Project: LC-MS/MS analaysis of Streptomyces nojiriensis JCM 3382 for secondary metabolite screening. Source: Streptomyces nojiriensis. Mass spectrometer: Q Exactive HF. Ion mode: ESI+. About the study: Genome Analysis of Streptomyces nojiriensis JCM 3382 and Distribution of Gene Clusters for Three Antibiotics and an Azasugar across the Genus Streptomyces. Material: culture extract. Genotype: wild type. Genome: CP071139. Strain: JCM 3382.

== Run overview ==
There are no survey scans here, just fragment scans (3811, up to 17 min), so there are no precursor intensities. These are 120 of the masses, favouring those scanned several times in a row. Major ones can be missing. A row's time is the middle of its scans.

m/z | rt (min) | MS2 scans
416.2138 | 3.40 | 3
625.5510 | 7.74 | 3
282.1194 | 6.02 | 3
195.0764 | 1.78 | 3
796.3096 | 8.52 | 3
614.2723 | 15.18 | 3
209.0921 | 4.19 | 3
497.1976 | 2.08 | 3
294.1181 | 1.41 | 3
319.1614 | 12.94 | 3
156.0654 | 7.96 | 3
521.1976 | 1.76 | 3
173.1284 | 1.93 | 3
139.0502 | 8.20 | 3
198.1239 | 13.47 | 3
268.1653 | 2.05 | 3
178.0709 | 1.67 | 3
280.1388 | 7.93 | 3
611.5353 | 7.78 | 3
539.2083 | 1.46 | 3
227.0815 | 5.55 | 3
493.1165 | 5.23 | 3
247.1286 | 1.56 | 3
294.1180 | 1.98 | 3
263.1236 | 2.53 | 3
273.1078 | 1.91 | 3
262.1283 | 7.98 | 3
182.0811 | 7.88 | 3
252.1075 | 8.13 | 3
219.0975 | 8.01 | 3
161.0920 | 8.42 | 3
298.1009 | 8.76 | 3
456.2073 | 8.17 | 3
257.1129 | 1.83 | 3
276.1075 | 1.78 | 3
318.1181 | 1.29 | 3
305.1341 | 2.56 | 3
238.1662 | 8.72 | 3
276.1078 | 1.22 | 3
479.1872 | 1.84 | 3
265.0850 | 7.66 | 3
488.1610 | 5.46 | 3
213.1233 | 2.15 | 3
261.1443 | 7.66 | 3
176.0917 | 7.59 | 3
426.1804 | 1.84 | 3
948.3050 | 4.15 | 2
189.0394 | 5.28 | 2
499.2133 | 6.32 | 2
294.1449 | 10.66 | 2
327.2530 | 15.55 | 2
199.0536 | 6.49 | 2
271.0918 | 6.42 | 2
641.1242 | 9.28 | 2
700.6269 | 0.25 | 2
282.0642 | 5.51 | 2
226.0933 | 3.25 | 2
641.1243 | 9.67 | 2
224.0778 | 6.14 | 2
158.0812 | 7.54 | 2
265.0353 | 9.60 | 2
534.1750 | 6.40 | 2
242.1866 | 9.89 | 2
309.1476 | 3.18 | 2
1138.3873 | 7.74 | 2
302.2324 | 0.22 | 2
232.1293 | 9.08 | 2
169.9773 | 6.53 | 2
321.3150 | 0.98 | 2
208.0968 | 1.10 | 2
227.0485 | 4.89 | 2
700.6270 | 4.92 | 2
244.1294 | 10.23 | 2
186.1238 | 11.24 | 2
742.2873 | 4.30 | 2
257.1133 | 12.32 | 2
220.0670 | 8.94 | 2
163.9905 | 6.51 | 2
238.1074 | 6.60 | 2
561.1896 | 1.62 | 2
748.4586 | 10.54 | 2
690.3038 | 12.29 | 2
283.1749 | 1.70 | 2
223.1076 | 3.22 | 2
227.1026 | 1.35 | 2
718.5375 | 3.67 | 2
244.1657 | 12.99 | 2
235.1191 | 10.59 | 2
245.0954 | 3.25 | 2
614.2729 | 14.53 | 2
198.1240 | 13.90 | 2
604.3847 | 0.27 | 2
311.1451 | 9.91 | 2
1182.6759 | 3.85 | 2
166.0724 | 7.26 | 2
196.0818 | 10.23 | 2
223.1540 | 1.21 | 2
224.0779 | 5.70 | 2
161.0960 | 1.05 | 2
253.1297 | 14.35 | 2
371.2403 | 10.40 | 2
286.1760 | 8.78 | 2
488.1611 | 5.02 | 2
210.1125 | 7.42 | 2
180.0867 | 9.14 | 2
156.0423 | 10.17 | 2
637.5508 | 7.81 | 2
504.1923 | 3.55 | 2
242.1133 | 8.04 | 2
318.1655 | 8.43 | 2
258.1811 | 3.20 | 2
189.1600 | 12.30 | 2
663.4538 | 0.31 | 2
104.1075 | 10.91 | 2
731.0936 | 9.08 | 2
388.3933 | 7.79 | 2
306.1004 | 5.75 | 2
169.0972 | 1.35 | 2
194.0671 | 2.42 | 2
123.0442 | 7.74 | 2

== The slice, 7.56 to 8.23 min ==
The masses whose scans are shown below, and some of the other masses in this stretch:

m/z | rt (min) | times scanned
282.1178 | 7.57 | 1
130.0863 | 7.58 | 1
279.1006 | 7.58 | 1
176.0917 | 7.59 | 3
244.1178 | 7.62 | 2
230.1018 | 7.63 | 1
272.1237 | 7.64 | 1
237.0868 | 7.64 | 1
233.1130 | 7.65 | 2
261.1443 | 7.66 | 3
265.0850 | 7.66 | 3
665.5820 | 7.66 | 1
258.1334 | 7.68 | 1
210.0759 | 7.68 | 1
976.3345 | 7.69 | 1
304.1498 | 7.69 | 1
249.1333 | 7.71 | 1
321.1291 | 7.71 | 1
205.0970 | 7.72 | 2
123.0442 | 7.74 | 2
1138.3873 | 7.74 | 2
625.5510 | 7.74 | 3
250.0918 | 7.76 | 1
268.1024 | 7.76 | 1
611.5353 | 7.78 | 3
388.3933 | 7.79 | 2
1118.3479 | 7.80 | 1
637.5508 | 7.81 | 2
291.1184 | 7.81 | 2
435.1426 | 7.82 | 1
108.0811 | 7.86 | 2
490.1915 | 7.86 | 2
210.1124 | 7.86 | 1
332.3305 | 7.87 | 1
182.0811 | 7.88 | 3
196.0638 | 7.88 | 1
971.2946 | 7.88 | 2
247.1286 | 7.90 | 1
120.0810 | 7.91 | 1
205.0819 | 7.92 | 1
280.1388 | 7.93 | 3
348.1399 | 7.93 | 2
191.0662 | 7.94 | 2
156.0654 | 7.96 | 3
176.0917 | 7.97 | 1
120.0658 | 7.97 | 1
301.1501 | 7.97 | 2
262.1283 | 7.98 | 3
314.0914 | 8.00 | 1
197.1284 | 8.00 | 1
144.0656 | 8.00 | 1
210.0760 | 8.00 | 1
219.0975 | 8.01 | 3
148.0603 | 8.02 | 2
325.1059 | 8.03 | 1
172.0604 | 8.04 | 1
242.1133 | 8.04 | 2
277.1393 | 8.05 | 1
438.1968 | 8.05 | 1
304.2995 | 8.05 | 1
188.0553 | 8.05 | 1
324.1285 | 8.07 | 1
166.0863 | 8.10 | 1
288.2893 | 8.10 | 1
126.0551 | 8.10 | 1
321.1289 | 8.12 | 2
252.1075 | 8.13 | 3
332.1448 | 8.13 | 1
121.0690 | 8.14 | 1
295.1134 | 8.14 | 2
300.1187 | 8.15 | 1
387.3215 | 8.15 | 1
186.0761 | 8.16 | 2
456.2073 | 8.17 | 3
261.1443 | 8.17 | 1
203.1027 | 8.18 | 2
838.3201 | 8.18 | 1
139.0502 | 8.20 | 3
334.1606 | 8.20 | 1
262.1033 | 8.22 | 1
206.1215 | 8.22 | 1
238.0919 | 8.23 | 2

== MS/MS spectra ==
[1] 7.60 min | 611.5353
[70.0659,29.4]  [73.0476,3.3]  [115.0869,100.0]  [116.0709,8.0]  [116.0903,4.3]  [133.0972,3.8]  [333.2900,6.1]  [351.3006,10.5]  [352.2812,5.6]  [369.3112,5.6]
Ion C36H71N2O5+, likely [M+H]+ of C36H70N2O5; structure open. Estimated probability 0.98. Likely class: Carboxylic acids and derivatives.
Ranked candidates for C36H70N2O5 [M+H]+:
- CCCCCCCCCCCCCC(CC(=O)NC(CCCN)C(=O)O)OC(=O)CCCCCCCCCCCC(C)C (in silico): 0.08
- CC(C)CCCCCCCCCCCC(=O)OC(CCCCCCCCCCC(C)C)CC(=O)NC(CCCN)C(=O)O (in silico): 0.03
- none of these: 0.89
Peak formulas, by exact mass:
- m/z 116.0709 C5H10NO2+
- m/z 115.0869 C5H11N2O+
- m/z 70.0659 C4H8N+

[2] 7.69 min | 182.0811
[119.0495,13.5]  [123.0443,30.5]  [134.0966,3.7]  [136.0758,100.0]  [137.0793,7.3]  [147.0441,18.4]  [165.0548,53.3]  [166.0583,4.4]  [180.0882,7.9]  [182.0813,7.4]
Putatively Tyrosine (C9H11NO3, [M+H]+): NC(Cc1ccc(O)cc1)C(=O)O.
Peak formulas, by exact mass:
- m/z 182.0813 precursor
- m/z 165.0548 C9H9O3+ (loss of NH3)
- m/z 147.0441 C9H7O2+ (loss of H2O + NH3)
- m/z 136.0758 C8H10NO+ (loss of CH2O2)
- m/z 123.0443 C7H7O2+ (loss of C2H5NO)
- m/z 119.0495 C8H7O+ (loss of CH5NO2)

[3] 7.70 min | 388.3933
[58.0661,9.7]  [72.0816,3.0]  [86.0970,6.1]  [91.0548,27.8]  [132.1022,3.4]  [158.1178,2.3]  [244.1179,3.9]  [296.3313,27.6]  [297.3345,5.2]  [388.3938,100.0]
The ion is C27H50N+. Estimated probability 0.99.
Peak formulas, by exact mass:
- m/z 388.3938 precursor
- m/z 296.3313 C20H42N+ (loss of C7H8)
- m/z 91.0548 C7H7+
- m/z 86.0970 C5H12N+
- m/z 72.0816 C4H10N+
- m/z 58.0661 C3H8N+

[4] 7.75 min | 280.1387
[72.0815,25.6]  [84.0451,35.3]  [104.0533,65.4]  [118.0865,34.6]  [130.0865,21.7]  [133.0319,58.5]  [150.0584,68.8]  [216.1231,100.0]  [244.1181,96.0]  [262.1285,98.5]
Ion C11H22NO7+, likely [M+H]+ of C11H21NO7; structure open. Estimated probability 0.92. Likely class: Carboxylic acids and derivatives.
Ranked candidates for C11H21NO7 [M+H]+:
- N-(1-Deoxy-1-fructosyl)valine, CC(C)C(NCC1(O)OC(CO)C(O)C1O)C(=O)O: 0.22
- CC(C)C(NCC(=O)C(O)C(O)C(O)CO)C(=O)O: 0.12
- N-(1-deoxy-fructopyranos-1-yl)-valine betaine, CC(C)C(NCC1(O)OCC(O)C(O)C1O)C(=O)O: 0.09
- CC(C)C(NC(C=O)C(O)C(O)C(O)CO)C(=O)O: 0.07
- none of these: 0.50
Peak formulas, by exact mass:
- m/z 262.1285 C11H20NO6+ (loss of H2O)
- m/z 244.1181 C11H18NO5+ (loss of 2 H2O)
- m/z 216.1231 C10H18NO4+ (loss of CH2O2 + H2O)
- m/z 130.0865 C6H12NO2+
- m/z 118.0865 C5H12NO2+
- m/z 84.0451 C4H6NO+
- m/z 72.0815 C4H10N+

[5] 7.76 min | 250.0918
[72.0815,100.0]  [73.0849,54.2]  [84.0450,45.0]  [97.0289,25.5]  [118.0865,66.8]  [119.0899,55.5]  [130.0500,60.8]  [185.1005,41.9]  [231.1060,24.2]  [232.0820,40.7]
The ion is C9H16NO7+. This ion alone may not settle the call. Estimated probability 0.92.
Peak formulas, by exact mass:
- m/z 232.0820 C9H14NO6+ (loss of H2O)
- m/z 130.0500 C5H8NO3+
- m/z 118.0865 C5H12NO2+
- m/z 97.0289 C5H5O2+
- m/z 84.0450 C4H6NO+
- m/z 72.0815 C4H10N+

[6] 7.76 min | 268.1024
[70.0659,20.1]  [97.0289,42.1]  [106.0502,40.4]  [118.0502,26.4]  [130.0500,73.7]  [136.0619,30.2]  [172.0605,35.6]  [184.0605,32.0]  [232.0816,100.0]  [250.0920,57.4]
Ion C9H18NO8+, likely [M+H]+ of C9H17NO8; structure open. Estimated probability 0.97.
Ranked candidates for C9H17NO8 [M+H]+:
- N-(1-Deoxy-1-fructosyl)serine, O=C(O)C(CO)NCC1(O)OC(CO)C(O)C1O: 0.11
- none of these: 0.89
Peak formulas, by exact mass:
- m/z 250.0920 C9H16NO7+ (loss of H2O)
- m/z 232.0816 C9H14NO6+ (loss of 2 H2O)
- m/z 184.0605 C8H10NO4+
- m/z 172.0605 C7H10NO4+
- m/z 136.0619 C4H10NO4+
- m/z 130.0500 C5H8NO3+
- m/z 118.0502 C4H8NO3+
- m/z 106.0502 C3H8NO3+
- m/z 97.0289 C5H5O2+
- m/z 70.0659 C4H8N+

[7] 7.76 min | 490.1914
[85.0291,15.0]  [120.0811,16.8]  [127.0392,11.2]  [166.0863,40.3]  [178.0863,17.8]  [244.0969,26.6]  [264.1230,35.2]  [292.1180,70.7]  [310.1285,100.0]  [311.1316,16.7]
Ion C21H32NO12+, likely [M+H]+ of C21H31NO12; structure open.

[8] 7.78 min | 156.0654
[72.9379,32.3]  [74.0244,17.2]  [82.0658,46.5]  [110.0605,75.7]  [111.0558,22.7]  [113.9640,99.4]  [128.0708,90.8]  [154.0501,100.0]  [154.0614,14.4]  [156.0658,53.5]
Ion formula probably C7H10NO3+.

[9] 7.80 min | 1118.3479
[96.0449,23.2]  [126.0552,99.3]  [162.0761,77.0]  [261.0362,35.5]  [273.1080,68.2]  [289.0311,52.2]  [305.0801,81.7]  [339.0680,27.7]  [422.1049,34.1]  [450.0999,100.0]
Small ions: 126.0552 C6H8NO2+, 96.0449 C5H6NO+.

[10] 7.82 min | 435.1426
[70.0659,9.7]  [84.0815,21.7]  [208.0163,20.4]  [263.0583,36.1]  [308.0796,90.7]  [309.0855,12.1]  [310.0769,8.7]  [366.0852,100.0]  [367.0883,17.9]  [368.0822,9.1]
C20H23ClN4O5, [M+H]+, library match (level 2). SMILES c1(C2=NC(C)(C(=O)NC(C(=O)O)C3CCCN3)CO2)cn(C)c2cc(Cl)cc(O)c12. Compound class: Carboxylic acids and derivatives.
Peak formulas, by exact mass:
- m/z 308.0796 C17H12N2O4+•
- m/z 263.0583 C13H12ClN2O2+
- m/z 208.0163 C10H7ClNO2+
- m/z 84.0815 C5H10N+
- m/z 70.0659 C4H8N+ pyrrolinium (proline/pyrrolidine immonium)

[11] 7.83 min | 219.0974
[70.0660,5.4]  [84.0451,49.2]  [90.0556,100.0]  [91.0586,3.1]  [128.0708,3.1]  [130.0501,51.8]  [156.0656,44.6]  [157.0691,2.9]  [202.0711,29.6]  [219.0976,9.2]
The ion is C8H15N2O5+. Estimated probability 1.00. Likely class: Carboxylic acids and derivatives.
Peak formulas, by exact mass:
- m/z 219.0976 precursor
- m/z 202.0711 C8H12NO5+ (loss of NH3)
- m/z 156.0656 C7H10NO3+ (loss of CH5NO2)
- m/z 130.0501 C5H8NO3+ (loss of C3H7NO2)
- m/z 90.0556 C3H8NO2+
- m/z 84.0451 C4H6NO+
- m/z 70.0660 C4H8N+

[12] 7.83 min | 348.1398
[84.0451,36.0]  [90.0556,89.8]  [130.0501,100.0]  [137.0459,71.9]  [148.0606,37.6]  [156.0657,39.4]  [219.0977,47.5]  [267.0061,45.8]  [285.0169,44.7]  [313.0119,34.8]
Tentatively CC(NC(=O)CCC(NC(=O)CCC(N)C(=O)O)C(=O)O)C(=O)O or a related isomer (C13H21N3O8, [M+H]+). Estimated probability 0.52.
Ranked candidates for C13H21N3O8 [M+H]+:
- CC(NC(=O)CCC(NC(=O)CCC(N)C(=O)O)C(=O)O)C(=O)O: 0.32
- none of these: 0.68
Peak formulas, by exact mass:
- m/z 219.0977 C8H15N2O5+
- m/z 156.0657 C7H10NO3+
- m/z 148.0606 C5H10NO4+
- m/z 137.0459 C4H9O5+
- m/z 130.0501 C5H8NO3+
- m/z 90.0556 C3H8NO2+
- m/z 84.0451 C4H6NO+

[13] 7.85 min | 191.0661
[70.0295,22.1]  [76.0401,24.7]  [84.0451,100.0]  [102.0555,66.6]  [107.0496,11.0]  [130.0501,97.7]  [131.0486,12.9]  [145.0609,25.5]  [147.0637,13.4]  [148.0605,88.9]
Ion C6H11N2O5+, likely [M+H]+ of C6H10N2O5; structure open. Estimated probability 0.97.
Ranked candidates for C6H10N2O5 [M+H]+:
- N-carbamyl-glutamine, NC(=O)NC(CCC(=O)O)C(=O)O: 0.25
- none of these: 0.75
Peak formulas, by exact mass:
- m/z 148.0605 C5H10NO4+ (loss of HNCO)
- m/z 145.0609 C5H9N2O3+ (loss of CH2O2)
- m/z 130.0501 C5H8NO3+ (loss of CH3NO2)
- m/z 102.0555 C4H8NO2+ (loss of C2H3NO3)
- m/z 84.0451 C4H6NO+
- m/z 76.0401 C2H6NO2+
- m/z 70.0295 C3H4NO+

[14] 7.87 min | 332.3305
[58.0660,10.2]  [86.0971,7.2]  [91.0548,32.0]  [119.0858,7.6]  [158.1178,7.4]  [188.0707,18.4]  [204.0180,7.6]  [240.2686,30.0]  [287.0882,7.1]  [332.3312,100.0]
Ion formula probably C23H42N+. Estimated probability 0.89. Likely class: Benzene and substituted derivatives.
Peak formulas, by exact mass:
- m/z 332.3312 precursor
- m/z 240.2686 C16H34N+ (loss of C7H8)
- m/z 119.0858 C9H11+
- m/z 91.0548 C7H7+
- m/z 86.0971 C5H12N+
- m/z 58.0660 C3H8N+

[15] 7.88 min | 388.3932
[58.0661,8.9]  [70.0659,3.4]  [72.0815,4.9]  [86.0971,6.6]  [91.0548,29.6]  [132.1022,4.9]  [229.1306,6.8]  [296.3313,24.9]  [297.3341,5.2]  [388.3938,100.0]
Ion formula probably C27H50N+. Estimated probability 0.89. Likely class: Benzene and substituted derivatives.
Peak formulas, by exact mass:
- m/z 388.3938 precursor
- m/z 296.3313 C20H42N+ (loss of C7H8)
- m/z 91.0548 C7H7+
- m/z 86.0971 C5H12N+
- m/z 72.0815 C4H10N+
- m/z 70.0659 C4H8N+
- m/z 58.0661 C3H8N+

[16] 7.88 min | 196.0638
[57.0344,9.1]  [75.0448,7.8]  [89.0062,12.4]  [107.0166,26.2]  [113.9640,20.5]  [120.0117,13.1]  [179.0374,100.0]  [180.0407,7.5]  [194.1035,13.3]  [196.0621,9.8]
Ion C6H14NO4S+, likely [M+H]+ of C6H13NO4S; structure open. Estimated probability 0.80.
Ranked candidates for C6H13NO4S [M+H]+:
- 2-amino-3-(2,3-dihydroxypropylsulfanyl)propanoic acid, NC(CSCC(O)CO)C(=O)O: 0.16
- none of these: 0.84
Peak formulas, by exact mass:
- m/z 179.0374 C6H11O4S+ (loss of NH3)
- m/z 120.0117 C3H6NO2S+ (loss of C3H8O2)
- m/z 107.0166 C3H7O2S+ (loss of C3H7NO2)
- m/z 89.0062 C3H5OS+
- m/z 75.0448 C3H7O2+
- m/z 57.0344 C3H5O+

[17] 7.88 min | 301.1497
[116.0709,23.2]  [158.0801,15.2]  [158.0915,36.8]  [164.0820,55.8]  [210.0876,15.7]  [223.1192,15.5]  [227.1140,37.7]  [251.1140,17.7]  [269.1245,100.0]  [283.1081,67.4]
Neutral losses: CH4O to 269.1245, C3H9NO2 to 210.0876. Small ions: 164.0820 C8H10N3O+, 116.0709 C5H10NO2+.

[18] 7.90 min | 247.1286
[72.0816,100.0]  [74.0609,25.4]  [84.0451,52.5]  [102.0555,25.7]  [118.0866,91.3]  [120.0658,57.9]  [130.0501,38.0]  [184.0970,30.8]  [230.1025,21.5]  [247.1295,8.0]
[M+H]+ of C10H18N2O5; best candidate, uncertain: gamma-glutamylvaline, CC(C)C(NC(=O)CCC(N)C(=O)O)C(=O)O. Estimated probability 0.68.
Ranked candidates for C10H18N2O5 [M+H]+:
- gamma-glutamylvaline, CC(C)C(NC(=O)CCC(N)C(=O)O)C(=O)O: 0.68
- 2-amino-5-[[(1S)-1-carboxybutyl]amino]-5-oxopentanoic acid, CCCC(NC(=O)CCC(N)C(=O)O)C(=O)O: 0.04
- none of these: 0.28
Peak formulas, by exact mass:
- m/z 247.1295 precursor
- m/z 230.1025 C10H16NO5+ (loss of NH3)
- m/z 184.0970 C9H14NO3+ (loss of CH5NO2)
- m/z 130.0501 C5H8NO3+
- m/z 120.0658 C4H10NO3+
- m/z 118.0866 C5H12NO2+
- m/z 102.0555 C4H8NO2+
- m/z 84.0451 C4H6NO+
- m/z 74.0609 C3H8NO+
- m/z 72.0816 C4H10N+

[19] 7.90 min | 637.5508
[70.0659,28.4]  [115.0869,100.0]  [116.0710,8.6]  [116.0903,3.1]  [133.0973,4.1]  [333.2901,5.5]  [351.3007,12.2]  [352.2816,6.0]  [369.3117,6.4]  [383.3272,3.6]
Ion C38H73N2O5+, likely [M+H]+ of C38H72N2O5; structure open. Estimated probability 0.92. Likely class: Carboxylic acids and derivatives.
Ranked candidates for C38H72N2O5 [M+H]+:
- CCCCCCCCC=CCCCCCCCC(=O)OC(CCCCCCC)CCCCCCC(=O)NC(CCCN)C(=O)O: 0.12
- CCCCCCC=CCCCCCCCC(=O)OC(CCCCCCCC)CCCCCCCC(=O)NC(CCCN)C(=O)O: 0.04
- CCCCCCCCC=CCCCCCCCC(=O)OC(CCCCCCCCCCCC)CC(=O)NC(CCCN)C(=O)O (in silico): 0.04
- CCCCCCCCC=CCCCCCCCCCC(=O)OC(CCCCCC)CCCCCC(=O)NC(CCCN)C(=O)O: 0.03
- none of these: 0.77
Peak formulas, by exact mass:
- m/z 369.3117 C21H41N2O3+
- m/z 133.0973 C5H13N2O2+
- m/z 116.0710 C5H10NO2+
- m/z 115.0869 C5H11N2O+
- m/z 70.0659 C4H8N+

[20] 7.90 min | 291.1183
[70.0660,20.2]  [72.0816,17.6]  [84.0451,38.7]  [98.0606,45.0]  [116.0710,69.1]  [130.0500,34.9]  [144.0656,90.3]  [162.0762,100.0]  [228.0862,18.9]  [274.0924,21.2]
Ion C11H19N2O7+, likely [M+H]+ of C11H18N2O7; structure open. Estimated probability 0.98. Likely class: Carboxylic acids and derivatives.
Peak formulas, by exact mass:
- m/z 274.0924 C11H16NO7+ (loss of NH3)
- m/z 162.0762 C6H12NO4+
- m/z 144.0656 C6H10NO3+
- m/z 130.0500 C5H8NO3+
- m/z 116.0710 C5H10NO2+
- m/z 98.0606 C5H8NO+
- m/z 84.0451 C4H6NO+
- m/z 72.0816 C4H10N+
- m/z 70.0660 C4H8N+

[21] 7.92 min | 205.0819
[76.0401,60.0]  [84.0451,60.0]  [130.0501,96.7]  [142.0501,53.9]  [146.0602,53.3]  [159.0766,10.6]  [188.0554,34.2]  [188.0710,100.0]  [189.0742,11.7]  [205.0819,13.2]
[M+H]+ of C7H12N2O5; best candidate, uncertain: Glutamylglycine, NC(CCC(=O)NCC(=O)O)C(=O)O. Estimated probability 0.69. Likely class: Carboxylic acids and derivatives.
Ranked candidates for C7H12N2O5 [M+H]+:
- Glutamylglycine, NC(CCC(=O)NCC(=O)O)C(=O)O: 0.69
- none of these: 0.31
Peak formulas, by exact mass:
- m/z 205.0819 precursor
- m/z 188.0554 C7H10NO5+ (loss of NH3)
- m/z 159.0766 C6H11N2O3+ (loss of CH2O2)
- m/z 142.0501 C6H8NO3+ (loss of CH5NO2)
- m/z 130.0501 C5H8NO3+ (loss of C2H5NO2)
- m/z 84.0451 C4H6NO+
- m/z 76.0401 C2H6NO2+

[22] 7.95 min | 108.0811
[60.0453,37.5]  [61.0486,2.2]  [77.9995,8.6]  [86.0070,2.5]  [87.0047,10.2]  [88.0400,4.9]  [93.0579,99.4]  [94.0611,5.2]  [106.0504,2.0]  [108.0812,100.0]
Ion C7H10N+, likely [M+H]+ of C7H9N; structure open. Estimated probability 0.96.
Ranked candidates for C7H9N [M+H]+:
- N-Methylaniline, CNc1ccccc1: 0.12
- 4-ethylpyridine, CCc1ccncc1: 0.06
- o-Toluidine, Cc1ccccc1N: 0.06
- 3-ethylpyridine, CCc1cccnc1: 0.05
- none of these: 0.71
Peak formulas, by exact mass:
- m/z 108.0812 precursor
- m/z 93.0579 C6H7N+•

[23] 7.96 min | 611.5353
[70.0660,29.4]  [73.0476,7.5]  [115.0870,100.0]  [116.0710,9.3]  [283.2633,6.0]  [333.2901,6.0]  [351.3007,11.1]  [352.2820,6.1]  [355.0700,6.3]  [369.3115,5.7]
Ion C36H71N2O5+, likely [M+H]+ of C36H70N2O5; structure open. Estimated probability 0.97. Likely class: Carboxylic acids and derivatives.
Ranked candidates for C36H70N2O5 [M+H]+:
- CCCCCCCCCCCCCC(CC(=O)NC(CCCN)C(=O)O)OC(=O)CCCCCCCCCCCC(C)C (in silico): 0.08
- CC(C)CCCCCCCCCCCC(=O)OC(CCCCCCCCCCC(C)C)CC(=O)NC(CCCN)C(=O)O (in silico): 0.03
- none of these: 0.89
Peak formulas, by exact mass:
- m/z 369.3115 C21H41N2O3+
- m/z 283.2633 C18H35O2+
- m/z 116.0710 C5H10NO2+
- m/z 115.0870 C5H11N2O+
- m/z 70.0660 C4H8N+

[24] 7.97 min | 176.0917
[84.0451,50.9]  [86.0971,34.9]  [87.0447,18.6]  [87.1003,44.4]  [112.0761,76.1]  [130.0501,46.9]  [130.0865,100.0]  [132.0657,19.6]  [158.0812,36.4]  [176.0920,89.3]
Ion C7H14NO4+, likely [M+H]+ of C7H13NO4; structure open. Estimated probability 0.93. Likely class: Carboxylic acids and derivatives.
Peak formulas, by exact mass:
- m/z 176.0920 precursor
- m/z 158.0812 C7H12NO3+ (loss of H2O)
- m/z 132.0657 C5H10NO3+ (loss of C2H4O)
- m/z 130.0865 C6H12NO2+ (loss of CH2O2)
- m/z 130.0501 C5H8NO3+ (loss of C2H6O)
- m/z 112.0761 C6H10NO+ (loss of CH2O2 + H2O)
- m/z 87.0447 C4H7O2+ (loss of C3H7NO2)
- m/z 86.0971 C5H12N+ (loss of C2H2O4)
- m/z 84.0451 C4H6NO+ (loss of C3H8O3)

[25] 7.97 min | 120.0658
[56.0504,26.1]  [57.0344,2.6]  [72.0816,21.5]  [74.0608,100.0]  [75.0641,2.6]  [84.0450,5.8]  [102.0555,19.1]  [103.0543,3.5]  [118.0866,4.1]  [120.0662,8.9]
The ion is C4H10NO3+. Estimated probability 1.00.
Peak formulas, by exact mass:
- m/z 120.0662 precursor
- m/z 102.0555 C4H8NO2+ (loss of H2O)
- m/z 84.0450 C4H6NO+ (loss of 2 H2O)
- m/z 74.0608 C3H8NO+ (loss of CH2O2)
- m/z 56.0504 C3H6N+ (loss of CH2O2 + H2O)

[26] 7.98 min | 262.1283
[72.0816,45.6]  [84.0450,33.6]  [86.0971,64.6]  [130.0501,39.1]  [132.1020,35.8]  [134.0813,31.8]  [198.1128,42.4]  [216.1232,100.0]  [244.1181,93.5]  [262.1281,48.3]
This mass peaks at the same time as that of scan 4, and together they fit one molecule, C11H21NO7, as [M+H]+ there and [M+H-H2O]+ here. The ion is then C11H20NO6+.
Peak formulas, by exact mass:
- m/z 262.1281 precursor
- m/z 244.1181 C11H18NO5+ (loss of H2O)
- m/z 216.1232 C10H18NO4+ (loss of CH2O2)
- m/z 198.1128 C10H16NO3+ (loss of CH2O2 + H2O)
- m/z 134.0813 C5H12NO3+
- m/z 132.1020 C6H14NO2+
- m/z 130.0501 C5H8NO3+
- m/z 86.0971 C5H12N+
- m/z 84.0450 C4H6NO+
- m/z 72.0816 C4H10N+

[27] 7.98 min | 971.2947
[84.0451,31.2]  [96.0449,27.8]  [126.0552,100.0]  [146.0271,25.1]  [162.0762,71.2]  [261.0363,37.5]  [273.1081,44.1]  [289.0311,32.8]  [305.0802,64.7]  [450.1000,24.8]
Ion formula probably C34H59N4O24S2+. Estimated probability 0.71.
Peak formulas, by exact mass:
- m/z 305.0802 C17H11N3O3+•
- m/z 289.0311 C9H9N2O9+
- m/z 273.1081 C11H17N2O6+
- m/z 162.0762 C6H12NO4+
- m/z 146.0271 C5H8NO2S+
- m/z 126.0552 C6H8NO2+
- m/z 96.0449 C5H6NO+
- m/z 84.0451 C4H6NO+

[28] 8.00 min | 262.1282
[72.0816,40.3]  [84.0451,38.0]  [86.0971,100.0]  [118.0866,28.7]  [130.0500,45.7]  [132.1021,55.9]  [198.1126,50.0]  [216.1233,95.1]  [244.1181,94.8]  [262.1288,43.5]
This mass peaks at the same time as that of scan 4, and the two masses fit one molecule, C11H21NO7, as [M+H]+ there and [M+H-H2O]+ here. That would make the ion C11H20NO6+.
Peak formulas, by exact mass:
- m/z 262.1288 precursor
- m/z 244.1181 C11H18NO5+ (loss of H2O)
- m/z 216.1233 C10H18NO4+ (loss of CH2O2)
- m/z 198.1126 C10H16NO3+ (loss of CH2O2 + H2O)
- m/z 132.1021 C6H14NO2+
- m/z 130.0500 C5H8NO3+
- m/z 118.0866 C5H12NO2+
- m/z 86.0971 C5H12N+
- m/z 84.0451 C4H6NO+
- m/z 72.0816 C4H10N+

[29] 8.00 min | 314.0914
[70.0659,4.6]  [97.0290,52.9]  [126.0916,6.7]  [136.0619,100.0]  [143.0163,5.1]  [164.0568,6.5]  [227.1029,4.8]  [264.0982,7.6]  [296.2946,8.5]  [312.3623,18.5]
Ion C11H16N5O4S+, likely [M+H]+ of C11H15N5O4S; structure open. Estimated probability 0.94.
Peak formulas, by exact mass:
- m/z 227.1029 C10H15N2O4+ (loss of CHN3S)
- m/z 164.0568 C6H6N5O+
- m/z 143.0163 C6H7O2S+
- m/z 136.0619 C5H6N5+
- m/z 126.0916 C7H12NO+
- m/z 97.0290 C5H5O2+
- m/z 70.0659 C4H8N+

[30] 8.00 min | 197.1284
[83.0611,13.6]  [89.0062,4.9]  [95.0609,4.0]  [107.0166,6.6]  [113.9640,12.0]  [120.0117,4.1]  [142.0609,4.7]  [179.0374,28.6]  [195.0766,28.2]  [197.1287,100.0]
Ion formula probably C10H17N2O2+. This ion alone may not settle the call.

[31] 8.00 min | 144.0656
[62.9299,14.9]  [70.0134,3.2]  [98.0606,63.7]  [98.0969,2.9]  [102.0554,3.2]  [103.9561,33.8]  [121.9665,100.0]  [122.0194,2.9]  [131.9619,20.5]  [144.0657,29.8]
The ion is C6H10NO3+. Possibly formed in the source. Much of the strong signal is not assigned to this ion.

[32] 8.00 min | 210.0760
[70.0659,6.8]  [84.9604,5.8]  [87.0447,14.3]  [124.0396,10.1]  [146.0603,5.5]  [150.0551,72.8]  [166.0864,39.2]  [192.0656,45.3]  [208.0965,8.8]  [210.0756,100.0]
Ion C10H12NO4+, likely [M+H]+ of C10H11NO4; structure open. Estimated probability 0.84.
Peak formulas, by exact mass:
- m/z 210.0756 precursor
- m/z 192.0656 C10H10NO3+ (loss of H2O)
- m/z 166.0864 C9H12NO2+ (loss of CO2)
- m/z 150.0551 C8H8NO2+ (loss of C2H4O2)
- m/z 146.0603 C9H8NO+ (loss of CH2O2 + H2O)
- m/z 124.0396 C6H6NO2+ (loss of C4H6O2)
- m/z 87.0447 C4H7O2+
- m/z 70.0659 C4H8N+

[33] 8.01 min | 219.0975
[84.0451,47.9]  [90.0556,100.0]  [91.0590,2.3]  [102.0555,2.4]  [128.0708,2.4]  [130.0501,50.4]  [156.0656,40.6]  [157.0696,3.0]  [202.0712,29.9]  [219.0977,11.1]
The ion is C8H15N2O5+. Estimated probability 1.00. Likely class: Carboxylic acids and derivatives.
Peak formulas, by exact mass:
- m/z 219.0977 precursor
- m/z 202.0712 C8H12NO5+ (loss of NH3)
- m/z 156.0656 C7H10NO3+ (loss of CH5NO2)
- m/z 130.0501 C5H8NO3+ (loss of C3H7NO2)
- m/z 90.0556 C3H8NO2+
- m/z 84.0451 C4H6NO+

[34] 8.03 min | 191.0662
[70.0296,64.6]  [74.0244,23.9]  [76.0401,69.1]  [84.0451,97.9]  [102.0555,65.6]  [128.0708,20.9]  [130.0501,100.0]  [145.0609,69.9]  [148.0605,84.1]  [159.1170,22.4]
Ion C6H11N2O5+, likely [M+H]+ of C6H10N2O5; structure open. Estimated probability 0.97.
Ranked candidates for C6H10N2O5 [M+H]+:
- N-carbamyl-glutamine, NC(=O)NC(CCC(=O)O)C(=O)O: 0.25
- none of these: 0.75
Peak formulas, by exact mass:
- m/z 148.0605 C5H10NO4+ (loss of HNCO)
- m/z 145.0609 C5H9N2O3+ (loss of CH2O2)
- m/z 130.0501 C5H8NO3+ (loss of CH3NO2)
- m/z 102.0555 C4H8NO2+ (loss of C2H3NO3)
- m/z 84.0451 C4H6NO+
- m/z 76.0401 C2H6NO2+
- m/z 74.0244 C2H4NO2+
- m/z 70.0296 C3H4NO+

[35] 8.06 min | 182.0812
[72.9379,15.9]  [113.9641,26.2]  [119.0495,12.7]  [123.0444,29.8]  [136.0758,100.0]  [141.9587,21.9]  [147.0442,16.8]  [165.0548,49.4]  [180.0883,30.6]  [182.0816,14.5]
Likely Tyrosine, NC(Cc1ccc(O)cc1)C(=O)O (C9H11NO3, [M+H]+). Estimated probability 0.88. Likely class: Carboxylic acids and derivatives.
Ranked candidates for C9H11NO3 [M+H]+:
- Tyrosine, NC(Cc1ccc(O)cc1)C(=O)O: 0.88
- none of these: 0.12
Peak formulas, by exact mass:
- m/z 182.0816 precursor
- m/z 165.0548 C9H9O3+ (loss of NH3)
- m/z 147.0442 C9H7O2+ (loss of H2O + NH3)
- m/z 136.0758 C8H10NO+ tyrosine immonium
- m/z 123.0444 C7H7O2+ (loss of C2H5NO)
- m/z 119.0495 C8H7O+ (loss of CH5NO2)

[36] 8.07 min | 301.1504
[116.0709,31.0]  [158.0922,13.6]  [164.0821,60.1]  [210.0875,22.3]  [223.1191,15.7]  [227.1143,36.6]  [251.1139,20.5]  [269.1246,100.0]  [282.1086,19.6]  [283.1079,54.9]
Neutral losses: CH4O to 269.1246, C3H9NO2 to 210.0875. Small ions: 164.0821 C8H10N3O+, 116.0709 C5H10NO2+.

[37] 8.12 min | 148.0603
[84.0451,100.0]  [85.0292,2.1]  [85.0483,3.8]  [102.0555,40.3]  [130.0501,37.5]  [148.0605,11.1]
[M+H]+ of glutamic acid (C5H9NO4); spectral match. NC(CCC(=O)O)C(=O)O.
Peak formulas, by exact mass:
- m/z 148.0605 precursor
- m/z 130.0501 C5H8NO3+ (loss of H2O)
- m/z 102.0555 C4H8NO2+ (loss of CH2O2)
- m/z 85.0292 C4H5O2+ (loss of CH5NO2)
- m/z 84.0451 C4H6NO+ (loss of CH2O2 + H2O)

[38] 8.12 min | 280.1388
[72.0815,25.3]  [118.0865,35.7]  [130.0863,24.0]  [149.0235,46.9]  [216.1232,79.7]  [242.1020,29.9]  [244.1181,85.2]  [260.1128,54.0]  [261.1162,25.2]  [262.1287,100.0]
Ion C11H22NO7+, likely [M+H]+ of C11H21NO7; structure open. Estimated probability 0.99.
Ranked candidates for C11H21NO7 [M+H]+:
- N-(1-deoxy-fructopyranos-1-yl)-valine betaine, CC(C)C(NCC1(O)OCC(O)C(O)C1O)C(=O)O: 0.16
- CC(C)C(NCC(=O)C(O)C(O)C(O)CO)C(=O)O: 0.16
- N-(1-Deoxy-1-fructosyl)valine, CC(C)C(NCC1(O)OC(CO)C(O)C1O)C(=O)O: 0.14
- CC(C)C(N)C(=O)OCC1(O)OC(CO)C(O)C1O: 0.04
- CC(C)C(N)C(=O)OCC(=O)C(O)C(O)C(O)CO: 0.03
- none of these: 0.47
Peak formulas, by exact mass:
- m/z 262.1287 C11H20NO6+ (loss of H2O)
- m/z 244.1181 C11H18NO5+ (loss of 2 H2O)
- m/z 216.1232 C10H18NO4+ (loss of CH2O2 + H2O)
- m/z 149.0235 C8H5O3+
- m/z 130.0863 C6H12NO2+
- m/z 118.0865 C5H12NO2+
- m/z 72.0815 C4H10N+

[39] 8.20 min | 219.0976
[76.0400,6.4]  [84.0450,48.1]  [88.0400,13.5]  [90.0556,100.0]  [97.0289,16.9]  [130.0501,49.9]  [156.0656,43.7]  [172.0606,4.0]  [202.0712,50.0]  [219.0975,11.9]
Likely gamma-glutamyl-beta-alanine, NC(CCC(=O)NCCC(=O)O)C(=O)O (C8H14N2O5, [M+H]+). Estimated probability 0.76.
Ranked candidates for C8H14N2O5 [M+H]+:
- gamma-glutamyl-beta-alanine, NC(CCC(=O)NCCC(=O)O)C(=O)O: 0.76
- CC(NC(=O)CCC(N)C(=O)O)C(=O)O: 0.04
- none of these: 0.20
Peak formulas, by exact mass:
- m/z 219.0975 precursor
- m/z 202.0712 C8H12NO5+ (loss of NH3)
- m/z 172.0606 C7H10NO4+ (loss of CH5NO)
- m/z 156.0656 C7H10NO3+ (loss of CH5NO2)
- m/z 130.0501 C5H8NO3+ (loss of C3H7NO2)
- m/z 97.0289 C5H5O2+
- m/z 90.0556 C3H8NO2+
- m/z 88.0400 C3H6NO2+
- m/z 84.0450 C4H6NO+
- m/z 76.0400 C2H6NO2+

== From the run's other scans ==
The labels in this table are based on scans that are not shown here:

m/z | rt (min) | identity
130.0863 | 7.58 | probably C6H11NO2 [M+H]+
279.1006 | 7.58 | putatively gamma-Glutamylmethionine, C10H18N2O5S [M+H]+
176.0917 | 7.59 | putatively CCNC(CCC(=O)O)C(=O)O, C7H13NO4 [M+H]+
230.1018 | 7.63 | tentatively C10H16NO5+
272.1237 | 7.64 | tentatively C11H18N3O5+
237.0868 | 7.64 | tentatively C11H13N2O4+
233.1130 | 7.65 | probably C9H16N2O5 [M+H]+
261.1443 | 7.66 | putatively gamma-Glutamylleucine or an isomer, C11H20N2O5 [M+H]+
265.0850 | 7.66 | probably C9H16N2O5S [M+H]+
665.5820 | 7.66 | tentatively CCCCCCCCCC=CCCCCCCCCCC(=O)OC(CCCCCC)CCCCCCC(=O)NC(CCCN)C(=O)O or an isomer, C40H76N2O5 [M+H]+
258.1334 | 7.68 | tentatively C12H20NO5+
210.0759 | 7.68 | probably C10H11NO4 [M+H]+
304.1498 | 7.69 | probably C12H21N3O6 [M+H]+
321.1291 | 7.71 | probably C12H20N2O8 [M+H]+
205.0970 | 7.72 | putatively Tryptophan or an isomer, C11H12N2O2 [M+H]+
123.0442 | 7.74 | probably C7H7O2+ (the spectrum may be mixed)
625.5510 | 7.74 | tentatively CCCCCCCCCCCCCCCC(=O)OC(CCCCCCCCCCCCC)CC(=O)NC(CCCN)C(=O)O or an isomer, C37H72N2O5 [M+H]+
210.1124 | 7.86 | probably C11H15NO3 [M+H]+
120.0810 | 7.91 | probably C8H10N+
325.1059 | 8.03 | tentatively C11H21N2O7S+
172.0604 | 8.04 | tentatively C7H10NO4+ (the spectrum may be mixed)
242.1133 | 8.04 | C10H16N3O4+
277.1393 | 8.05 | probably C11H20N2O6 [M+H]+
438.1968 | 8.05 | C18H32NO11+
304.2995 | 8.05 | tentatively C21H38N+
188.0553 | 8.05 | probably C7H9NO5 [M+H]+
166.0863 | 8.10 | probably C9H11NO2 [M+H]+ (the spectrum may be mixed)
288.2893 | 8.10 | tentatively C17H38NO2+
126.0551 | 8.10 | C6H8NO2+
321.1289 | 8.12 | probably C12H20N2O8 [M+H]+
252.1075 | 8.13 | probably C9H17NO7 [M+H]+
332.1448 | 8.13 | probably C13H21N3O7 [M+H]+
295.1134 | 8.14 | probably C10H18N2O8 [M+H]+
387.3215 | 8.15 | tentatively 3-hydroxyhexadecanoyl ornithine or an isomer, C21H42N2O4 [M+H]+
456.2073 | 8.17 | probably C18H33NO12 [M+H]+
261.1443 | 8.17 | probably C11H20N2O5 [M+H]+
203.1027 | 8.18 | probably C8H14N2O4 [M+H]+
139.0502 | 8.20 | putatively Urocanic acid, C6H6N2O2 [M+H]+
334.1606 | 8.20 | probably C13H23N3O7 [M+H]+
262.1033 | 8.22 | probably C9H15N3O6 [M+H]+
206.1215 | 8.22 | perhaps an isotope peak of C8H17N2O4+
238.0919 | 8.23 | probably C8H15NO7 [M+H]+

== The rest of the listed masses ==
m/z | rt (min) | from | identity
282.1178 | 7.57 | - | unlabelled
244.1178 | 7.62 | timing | probably [M+H-NH3]+ of the molecule that gives 261.1443 (putatively gamma-Glutamylleucine or an isomer)
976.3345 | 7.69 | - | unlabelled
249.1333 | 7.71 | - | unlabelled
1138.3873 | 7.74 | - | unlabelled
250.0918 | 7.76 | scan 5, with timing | probably [M+H-H2O]+ of the molecule that gives 268.1024 (C9H17NO8)
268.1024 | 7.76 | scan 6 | probably C9H17NO8 [M+H]+
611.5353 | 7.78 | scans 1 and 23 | probably C36H70N2O5 [M+H]+
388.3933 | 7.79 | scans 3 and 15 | C27H50N+
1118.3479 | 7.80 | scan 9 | unlabelled
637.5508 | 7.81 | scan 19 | probably C38H72N2O5 [M+H]+
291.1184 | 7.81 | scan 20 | probably C11H18N2O7 [M+H]+
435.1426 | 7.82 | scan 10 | putatively Cn1cc(C2=NC(C)(C(=O)NC(C(=O)O)C3CCCN3)CO2)c2c(O)cc(Cl)cc21, C20H23ClN4O5 [M+H]+
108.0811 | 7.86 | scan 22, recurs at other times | probably C7H9N [M+H]+ (perhaps background, or a peak's tail)
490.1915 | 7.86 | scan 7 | probably C21H31NO12 [M+H]+
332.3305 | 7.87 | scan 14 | tentatively C23H42N+
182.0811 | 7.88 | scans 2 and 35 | putatively Tyrosine, C9H11NO3 [M+H]+
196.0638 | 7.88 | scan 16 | probably C6H13NO4S [M+H]+
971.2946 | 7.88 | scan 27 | tentatively C34H59N4O24S2+
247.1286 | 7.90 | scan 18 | tentatively gamma-glutamylvaline, C10H18N2O5 [M+H]+
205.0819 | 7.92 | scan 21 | tentatively Glutamylglycine, C7H12N2O5 [M+H]+
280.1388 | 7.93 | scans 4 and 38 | probably C11H21NO7 [M+H]+
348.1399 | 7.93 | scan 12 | tentatively CC(NC(=O)CCC(NC(=O)CCC(N)C(=O)O)C(=O)O)C(=O)O or an isomer, C13H21N3O8 [M+H]+
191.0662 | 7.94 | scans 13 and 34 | probably C6H10N2O5 [M+H]+
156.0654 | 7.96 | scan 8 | tentatively C7H10NO3+
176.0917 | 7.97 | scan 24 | probably C7H13NO4 [M+H]+
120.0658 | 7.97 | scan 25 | C4H10NO3+
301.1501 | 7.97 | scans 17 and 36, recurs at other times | unlabelled (perhaps background, or a peak's tail)
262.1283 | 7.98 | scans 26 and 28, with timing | probably [M+H-H2O]+ of the molecule that gives 280.1388 (C11H21NO7)
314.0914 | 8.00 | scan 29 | probably C11H15N5O4S [M+H]+
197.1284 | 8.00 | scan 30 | tentatively C10H17N2O2+
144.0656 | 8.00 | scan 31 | probably C6H10NO3+ (the spectrum may be mixed)
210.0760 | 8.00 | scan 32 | probably C10H11NO4 [M+H]+
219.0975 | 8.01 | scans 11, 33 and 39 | likely gamma-glutamyl-beta-alanine, C8H14N2O5 [M+H]+
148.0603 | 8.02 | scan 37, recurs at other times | putatively glutamic acid, C5H9NO4 [M+H]+ (perhaps background, or a peak's tail)
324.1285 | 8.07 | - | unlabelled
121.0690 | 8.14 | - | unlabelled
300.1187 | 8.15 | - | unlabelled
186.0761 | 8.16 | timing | probably [M+H-NH3]+ of the molecule that gives 203.1027 (C8H14N2O4)
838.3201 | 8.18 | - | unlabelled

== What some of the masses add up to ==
- At 7.66 min, 2 masses probably come from one molecule, putatively gamma-Glutamylleucine or an isomer (C11H20N2O5): 261.1443 [M+H]+ and 244.1178 [M+H-NH3]+.
- At 7.76 min, 2 masses probably come from one molecule, C9H17NO8: 268.1024 [M+H]+ and 250.0918 [M+H-H2O]+.
- At 7.93 min, 2 masses probably come from one molecule, C11H21NO7: 280.1388 [M+H]+ and 262.1283 [M+H-H2O]+.
- At 8.18 min, 2 masses probably come from one molecule, C8H14N2O4: 203.1027 [M+H]+ and 186.0761 [M+H-NH3]+.